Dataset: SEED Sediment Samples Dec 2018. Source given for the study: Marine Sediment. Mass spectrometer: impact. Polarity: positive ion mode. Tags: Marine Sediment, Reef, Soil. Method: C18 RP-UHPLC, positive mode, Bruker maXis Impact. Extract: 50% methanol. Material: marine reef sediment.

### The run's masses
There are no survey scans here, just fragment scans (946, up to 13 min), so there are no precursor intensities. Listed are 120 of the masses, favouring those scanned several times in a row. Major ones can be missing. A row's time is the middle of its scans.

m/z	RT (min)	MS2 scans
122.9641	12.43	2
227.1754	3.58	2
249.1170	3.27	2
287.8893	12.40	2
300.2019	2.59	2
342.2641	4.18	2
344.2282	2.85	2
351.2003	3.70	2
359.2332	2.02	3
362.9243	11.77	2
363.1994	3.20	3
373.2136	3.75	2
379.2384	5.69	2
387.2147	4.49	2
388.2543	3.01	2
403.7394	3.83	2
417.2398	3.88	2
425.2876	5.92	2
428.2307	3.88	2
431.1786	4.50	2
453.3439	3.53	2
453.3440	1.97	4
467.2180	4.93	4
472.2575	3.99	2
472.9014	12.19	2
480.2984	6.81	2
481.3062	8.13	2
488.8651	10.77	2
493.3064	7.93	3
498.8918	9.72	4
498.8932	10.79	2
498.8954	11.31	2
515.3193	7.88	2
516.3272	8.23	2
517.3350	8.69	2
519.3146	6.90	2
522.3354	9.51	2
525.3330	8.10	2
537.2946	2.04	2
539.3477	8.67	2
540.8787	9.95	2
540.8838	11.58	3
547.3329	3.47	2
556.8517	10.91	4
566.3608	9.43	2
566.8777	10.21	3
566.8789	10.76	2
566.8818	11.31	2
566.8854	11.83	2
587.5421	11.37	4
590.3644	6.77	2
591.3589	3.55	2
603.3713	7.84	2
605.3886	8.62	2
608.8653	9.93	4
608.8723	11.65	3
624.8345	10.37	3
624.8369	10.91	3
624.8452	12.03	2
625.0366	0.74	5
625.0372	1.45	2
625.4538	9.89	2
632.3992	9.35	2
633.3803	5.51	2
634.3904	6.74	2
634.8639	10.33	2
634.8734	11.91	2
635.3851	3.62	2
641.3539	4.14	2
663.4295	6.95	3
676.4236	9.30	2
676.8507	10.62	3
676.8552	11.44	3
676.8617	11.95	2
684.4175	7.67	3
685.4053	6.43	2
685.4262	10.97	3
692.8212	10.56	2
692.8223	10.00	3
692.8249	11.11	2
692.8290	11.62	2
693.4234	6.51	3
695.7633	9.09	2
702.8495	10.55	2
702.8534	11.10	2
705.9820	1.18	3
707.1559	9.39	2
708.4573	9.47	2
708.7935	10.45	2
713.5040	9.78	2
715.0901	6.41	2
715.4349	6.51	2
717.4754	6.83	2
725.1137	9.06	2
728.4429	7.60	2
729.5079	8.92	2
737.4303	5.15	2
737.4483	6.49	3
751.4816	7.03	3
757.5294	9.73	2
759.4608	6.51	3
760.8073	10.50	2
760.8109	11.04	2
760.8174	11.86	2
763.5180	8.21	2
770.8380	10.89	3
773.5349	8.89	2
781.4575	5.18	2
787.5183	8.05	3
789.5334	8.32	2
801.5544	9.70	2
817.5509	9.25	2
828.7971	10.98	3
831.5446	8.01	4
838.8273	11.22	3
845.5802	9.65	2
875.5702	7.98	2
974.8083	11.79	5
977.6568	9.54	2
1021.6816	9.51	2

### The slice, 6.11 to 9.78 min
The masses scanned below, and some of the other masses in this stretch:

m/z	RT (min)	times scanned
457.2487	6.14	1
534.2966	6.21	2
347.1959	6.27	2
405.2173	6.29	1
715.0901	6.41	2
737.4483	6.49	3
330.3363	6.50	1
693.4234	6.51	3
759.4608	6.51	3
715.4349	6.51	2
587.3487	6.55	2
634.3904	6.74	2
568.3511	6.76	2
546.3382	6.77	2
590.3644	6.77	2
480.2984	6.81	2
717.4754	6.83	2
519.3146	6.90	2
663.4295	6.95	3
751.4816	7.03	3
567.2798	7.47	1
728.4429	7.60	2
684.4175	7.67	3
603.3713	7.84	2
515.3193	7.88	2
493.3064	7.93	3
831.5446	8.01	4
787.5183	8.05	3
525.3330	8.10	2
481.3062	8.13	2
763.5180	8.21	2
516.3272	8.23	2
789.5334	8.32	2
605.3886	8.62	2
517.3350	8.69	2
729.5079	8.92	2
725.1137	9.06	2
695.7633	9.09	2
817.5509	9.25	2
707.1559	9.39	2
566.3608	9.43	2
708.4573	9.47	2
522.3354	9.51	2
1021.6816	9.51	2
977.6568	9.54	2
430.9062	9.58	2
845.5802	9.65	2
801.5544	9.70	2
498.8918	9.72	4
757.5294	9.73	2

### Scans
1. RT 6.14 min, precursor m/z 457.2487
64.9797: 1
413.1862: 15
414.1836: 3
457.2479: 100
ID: Composition C29H33N2O3+; not identified further. Estimated probability 0.98. Class: Benzopyrans.
Chance of each structure: CCN(CC)c1ccc2c(-c3ccccc3C(=O)OC)c3ccc(=[N+](CC)CC)cc-3oc2c1 as [M]+: 0.17; CCN(CC)c1ccc2c(c1)Oc1cc(N(CC)CC)ccc1C21OC(=O)c2cc(C)ccc21 as [M+H]+: 0.10; CCN(CC)c1ccc2c(c1)Oc1cc(C)c(N(CC)CC)cc1C21OC(=O)c2ccccc21 as [M+H]+: 0.05; none of these: 0.68
Assigned peaks: 413.1862 C26H25N2O3+ (C3H8 lost); 457.2479 precursor

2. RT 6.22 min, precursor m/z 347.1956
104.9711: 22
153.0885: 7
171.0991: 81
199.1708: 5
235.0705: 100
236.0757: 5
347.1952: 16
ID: Tentative composition C15H33NaO5P+. Estimated probability 0.82.
Assigned peaks: 104.9711 H3NaO3P+; 153.0885 C7H14NaO2+; 235.0705 C7H17NaO5P+; 347.1952 precursor

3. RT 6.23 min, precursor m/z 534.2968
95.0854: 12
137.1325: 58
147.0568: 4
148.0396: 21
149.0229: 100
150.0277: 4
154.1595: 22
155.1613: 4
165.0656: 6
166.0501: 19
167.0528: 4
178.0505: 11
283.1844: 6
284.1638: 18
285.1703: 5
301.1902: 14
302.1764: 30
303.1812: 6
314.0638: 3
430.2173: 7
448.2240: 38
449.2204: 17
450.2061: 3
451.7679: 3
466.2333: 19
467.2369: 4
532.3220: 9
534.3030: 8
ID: Precursor loses C5H8 to 466.2333. Fragments with one fitting formula: 137.1325 C10H17+, 95.0854 C7H11+. No formula scored well. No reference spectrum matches.

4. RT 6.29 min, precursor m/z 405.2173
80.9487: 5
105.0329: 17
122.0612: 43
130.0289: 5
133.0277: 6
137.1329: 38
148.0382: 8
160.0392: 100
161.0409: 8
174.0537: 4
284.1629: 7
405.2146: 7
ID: Ion C25H29N2O3+, likely [M+H]+ of C25H28N2O3; structure open. Estimated probability 0.98. Class: Isoindoles and derivatives.
Assigned peaks: 105.0329 C7H5O+; 133.0277 C8H5O2+; 137.1329 C10H17+; 148.0382 C8H6NO2+; 160.0392 C9H6NO2+; 405.2146 precursor

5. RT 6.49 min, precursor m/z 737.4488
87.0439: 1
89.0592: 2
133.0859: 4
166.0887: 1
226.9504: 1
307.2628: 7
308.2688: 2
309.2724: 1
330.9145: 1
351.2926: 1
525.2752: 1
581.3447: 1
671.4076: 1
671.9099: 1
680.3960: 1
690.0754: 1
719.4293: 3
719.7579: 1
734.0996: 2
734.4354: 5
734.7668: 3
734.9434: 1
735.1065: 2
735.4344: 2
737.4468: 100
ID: Fragments with one fitting formula: 133.0859 C6H13O3+, 89.0592 C4H9O2+, 87.0439 C4H7O2+. Often a marker: 133.0859 (polyethylene glycol unit), 89.0592 (polyethylene glycol unit); isomers are possible. No formula scored well. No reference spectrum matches.

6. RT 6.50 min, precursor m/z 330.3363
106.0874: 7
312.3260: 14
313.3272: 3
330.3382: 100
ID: Composition C20H44NO2+; not identified further. Estimated probability 1.00. Class: Fatty Acyls.
Assigned peaks: 312.3260 C20H42NO+ (H2O lost); 330.3382 precursor

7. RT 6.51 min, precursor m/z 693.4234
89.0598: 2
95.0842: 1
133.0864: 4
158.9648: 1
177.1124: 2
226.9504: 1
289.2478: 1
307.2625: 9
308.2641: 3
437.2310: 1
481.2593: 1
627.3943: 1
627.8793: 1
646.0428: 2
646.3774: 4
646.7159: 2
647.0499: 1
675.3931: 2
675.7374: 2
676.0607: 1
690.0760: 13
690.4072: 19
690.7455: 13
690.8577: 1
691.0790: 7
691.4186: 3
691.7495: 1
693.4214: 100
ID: Fragments with one fitting formula: 133.0864 C6H13O3+, 89.0598 C4H9O2+. Often a marker: 133.0864 (polyethylene glycol unit); isomers are possible. No formula scored well. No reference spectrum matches.

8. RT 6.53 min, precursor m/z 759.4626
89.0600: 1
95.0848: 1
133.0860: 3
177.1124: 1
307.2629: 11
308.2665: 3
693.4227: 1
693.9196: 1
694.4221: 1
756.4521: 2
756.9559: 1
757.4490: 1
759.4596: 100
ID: Fragments with one fitting formula: 133.0860 C6H13O3+, 95.0848 C7H11+, 89.0600 C4H9O2+. Often a marker: 133.0860 (polyethylene glycol unit); isomers are possible. No formula scored well. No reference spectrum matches.

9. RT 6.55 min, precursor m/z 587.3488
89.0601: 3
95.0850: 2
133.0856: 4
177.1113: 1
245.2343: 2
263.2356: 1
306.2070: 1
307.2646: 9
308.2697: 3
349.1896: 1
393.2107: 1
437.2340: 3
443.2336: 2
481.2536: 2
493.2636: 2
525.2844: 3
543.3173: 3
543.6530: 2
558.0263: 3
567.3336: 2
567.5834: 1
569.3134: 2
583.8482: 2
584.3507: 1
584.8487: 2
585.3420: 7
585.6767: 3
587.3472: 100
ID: Fragments with one fitting formula: 133.0856 C6H13O3+, 95.0850 C7H11+, 89.0601 C4H9O2+. Often a marker: 133.0856 (polyethylene glycol unit), 89.0601 (polyethylene glycol unit); isomers are possible. No formula scored well. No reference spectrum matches.

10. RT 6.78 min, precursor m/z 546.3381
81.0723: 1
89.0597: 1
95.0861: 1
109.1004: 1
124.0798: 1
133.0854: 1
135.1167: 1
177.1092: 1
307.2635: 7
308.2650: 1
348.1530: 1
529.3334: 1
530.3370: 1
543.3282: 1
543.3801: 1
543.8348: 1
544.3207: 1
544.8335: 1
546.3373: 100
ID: Fragments with one fitting formula: 135.1167 C10H15+, 133.0854 C6H13O3+, 109.1004 C8H13+, 89.0597 C4H9O2+. Often a marker: 133.0854 (polyethylene glycol unit), 89.0597 (polyethylene glycol unit); isomers are possible. No formula scored well. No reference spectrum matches.

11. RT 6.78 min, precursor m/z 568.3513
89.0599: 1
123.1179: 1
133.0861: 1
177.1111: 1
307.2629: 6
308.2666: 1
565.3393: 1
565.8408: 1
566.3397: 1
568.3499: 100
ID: Fragments with one fitting formula: 133.0861 C6H13O3+, 89.0599 C4H9O2+. Often a marker: 133.0861 (polyethylene glycol unit), 89.0599 (polyethylene glycol unit); isomers are possible. No formula scored well. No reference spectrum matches.

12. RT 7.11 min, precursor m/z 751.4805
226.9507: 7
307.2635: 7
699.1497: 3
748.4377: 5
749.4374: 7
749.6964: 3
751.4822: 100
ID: Tentative composition C36H72NaO14+. This scan alone may not settle the call.

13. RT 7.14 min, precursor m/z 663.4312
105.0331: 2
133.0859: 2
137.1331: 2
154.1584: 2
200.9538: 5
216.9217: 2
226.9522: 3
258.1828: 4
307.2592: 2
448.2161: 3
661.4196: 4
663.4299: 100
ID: Tentative composition C32H64NaO12+. This scan alone may not settle the call.

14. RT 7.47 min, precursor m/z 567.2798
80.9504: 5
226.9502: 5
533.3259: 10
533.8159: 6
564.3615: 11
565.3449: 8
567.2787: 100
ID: Tentative composition C29H43O11+.

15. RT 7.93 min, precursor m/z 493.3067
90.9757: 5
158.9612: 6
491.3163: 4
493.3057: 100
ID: Tentative composition C30H41N2O4+. This scan alone may not settle the call.

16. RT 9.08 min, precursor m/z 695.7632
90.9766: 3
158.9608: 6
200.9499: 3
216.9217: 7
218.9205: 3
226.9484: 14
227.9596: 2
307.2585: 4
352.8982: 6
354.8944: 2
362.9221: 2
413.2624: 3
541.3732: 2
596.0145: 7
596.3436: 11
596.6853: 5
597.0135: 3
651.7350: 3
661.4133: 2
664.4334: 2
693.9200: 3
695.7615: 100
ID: Reads as inorganic or metal-containing ion. Estimated probability 0.80.

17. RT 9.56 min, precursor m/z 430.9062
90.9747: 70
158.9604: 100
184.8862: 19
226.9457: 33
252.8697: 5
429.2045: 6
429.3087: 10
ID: Reads as inorganic or metal-containing ion. Estimated probability 0.80.

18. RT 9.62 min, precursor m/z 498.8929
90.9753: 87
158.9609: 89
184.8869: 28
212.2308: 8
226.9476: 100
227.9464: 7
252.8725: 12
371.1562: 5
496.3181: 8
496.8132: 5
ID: Reads as inorganic or metal-containing ion. Estimated probability 0.80.

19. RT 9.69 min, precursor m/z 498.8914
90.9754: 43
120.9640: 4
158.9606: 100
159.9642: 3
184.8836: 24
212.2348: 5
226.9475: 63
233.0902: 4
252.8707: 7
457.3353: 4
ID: Reads as inorganic or metal-containing ion. Estimated probability 0.80.

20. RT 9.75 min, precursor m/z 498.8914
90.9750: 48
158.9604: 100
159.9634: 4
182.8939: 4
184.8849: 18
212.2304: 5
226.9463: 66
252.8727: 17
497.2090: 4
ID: Reads as inorganic or metal-containing ion. Estimated probability 0.80.

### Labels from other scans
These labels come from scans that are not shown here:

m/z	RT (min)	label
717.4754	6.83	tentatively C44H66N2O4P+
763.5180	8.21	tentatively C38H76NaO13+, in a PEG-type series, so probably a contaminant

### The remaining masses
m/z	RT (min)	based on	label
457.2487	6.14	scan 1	C29H33N2O3+
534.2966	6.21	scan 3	unassigned
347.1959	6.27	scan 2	tentatively C15H33NaO5P+
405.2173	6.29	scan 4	probably C25H28N2O3 [M+H]+
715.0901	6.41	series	probably a PEG-type polymer or detergent, one of a series 44.026 Da apart in neutral mass
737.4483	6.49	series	probably a PEG-type polymer or detergent, one of a series 44.026 Da apart in neutral mass
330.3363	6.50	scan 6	C20H44NO2+
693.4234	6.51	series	probably a PEG-type polymer or detergent, one of a series 44.026 Da apart in neutral mass
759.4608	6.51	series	probably a PEG-type polymer or detergent, one of a series 44.026 Da apart in neutral mass
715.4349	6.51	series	probably a PEG-type polymer or detergent, one of a series 44.026 Da apart in neutral mass
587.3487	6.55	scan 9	unassigned
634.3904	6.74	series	probably a PEG-type polymer or detergent, one of a series 44.026 Da apart in neutral mass
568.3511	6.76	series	probably a PEG-type polymer or detergent, one of a series 44.026 Da apart in neutral mass
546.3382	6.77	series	probably a PEG-type polymer or detergent, one of a series 44.026 Da apart in neutral mass
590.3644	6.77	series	probably a PEG-type polymer or detergent, one of a series 44.026 Da apart in neutral mass
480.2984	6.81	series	probably a PEG-type polymer or detergent, one of a series 44.026 Da apart in neutral mass
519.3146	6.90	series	probably a PEG-type polymer or detergent, one of a series 44.026 Da apart in neutral mass
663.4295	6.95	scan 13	tentatively C32H64NaO12+, in a PEG-type series, so probably a contaminant
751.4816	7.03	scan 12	tentatively C36H72NaO14+, in a PEG-type series, so probably a contaminant
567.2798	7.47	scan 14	tentatively C29H43O11+, in a PEG-type series, so probably a contaminant
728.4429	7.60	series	probably a PEG-type polymer or detergent, one of a series 44.026 Da apart in neutral mass
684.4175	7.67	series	probably a PEG-type polymer or detergent, one of a series 44.026 Da apart in neutral mass
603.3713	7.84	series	probably a PEG-type polymer or detergent, one of a series 44.026 Da apart in neutral mass
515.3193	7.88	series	probably a PEG-type polymer or detergent, one of a series 44.026 Da apart in neutral mass
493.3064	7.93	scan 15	tentatively C30H41N2O4+
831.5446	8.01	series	probably a PEG-type polymer or detergent, one of a series 44.026 Da apart in neutral mass
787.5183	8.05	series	probably a PEG-type polymer or detergent, one of a series 44.026 Da apart in neutral mass
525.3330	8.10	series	probably a PEG-type polymer or detergent, one of a series 44.026 Da apart in neutral mass
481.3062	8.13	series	probably a PEG-type polymer or detergent, one of a series 44.026 Da apart in neutral mass
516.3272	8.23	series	probably a PEG-type polymer or detergent, one of a series 44.026 Da apart in neutral mass
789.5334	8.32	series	probably a PEG-type polymer or detergent, one of a series 44.026 Da apart in neutral mass
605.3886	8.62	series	probably a PEG-type polymer or detergent, one of a series 44.026 Da apart in neutral mass
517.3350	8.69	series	probably a PEG-type polymer or detergent, one of a series 44.026 Da apart in neutral mass
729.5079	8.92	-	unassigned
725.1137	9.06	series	probably a PEG-type polymer or detergent, one of a series 44.026 Da apart in neutral mass
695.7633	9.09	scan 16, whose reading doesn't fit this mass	probably a PEG-type polymer or detergent, one of a series 44.026 Da apart in neutral mass
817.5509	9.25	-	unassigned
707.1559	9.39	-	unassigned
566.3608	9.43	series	probably a PEG-type polymer or detergent, one of a series 44.026 Da apart in neutral mass
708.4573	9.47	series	probably a PEG-type polymer or detergent, one of a series 44.026 Da apart in neutral mass
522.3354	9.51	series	probably a PEG-type polymer or detergent, one of a series 44.026 Da apart in neutral mass
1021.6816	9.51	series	probably a PEG-type polymer or detergent, one of a series 44.026 Da apart in neutral mass
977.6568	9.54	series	probably a PEG-type polymer or detergent, one of a series 44.026 Da apart in neutral mass
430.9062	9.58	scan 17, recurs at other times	probably an inorganic or metal-containing ion (perhaps background, or a peak's tail)
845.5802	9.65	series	probably a PEG-type polymer or detergent, one of a series 44.026 Da apart in neutral mass
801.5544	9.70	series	probably a PEG-type polymer or detergent, one of a series 44.026 Da apart in neutral mass
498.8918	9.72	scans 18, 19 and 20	probably an inorganic or metal-containing ion
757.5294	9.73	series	probably a PEG-type polymer or detergent, one of a series 44.026 Da apart in neutral mass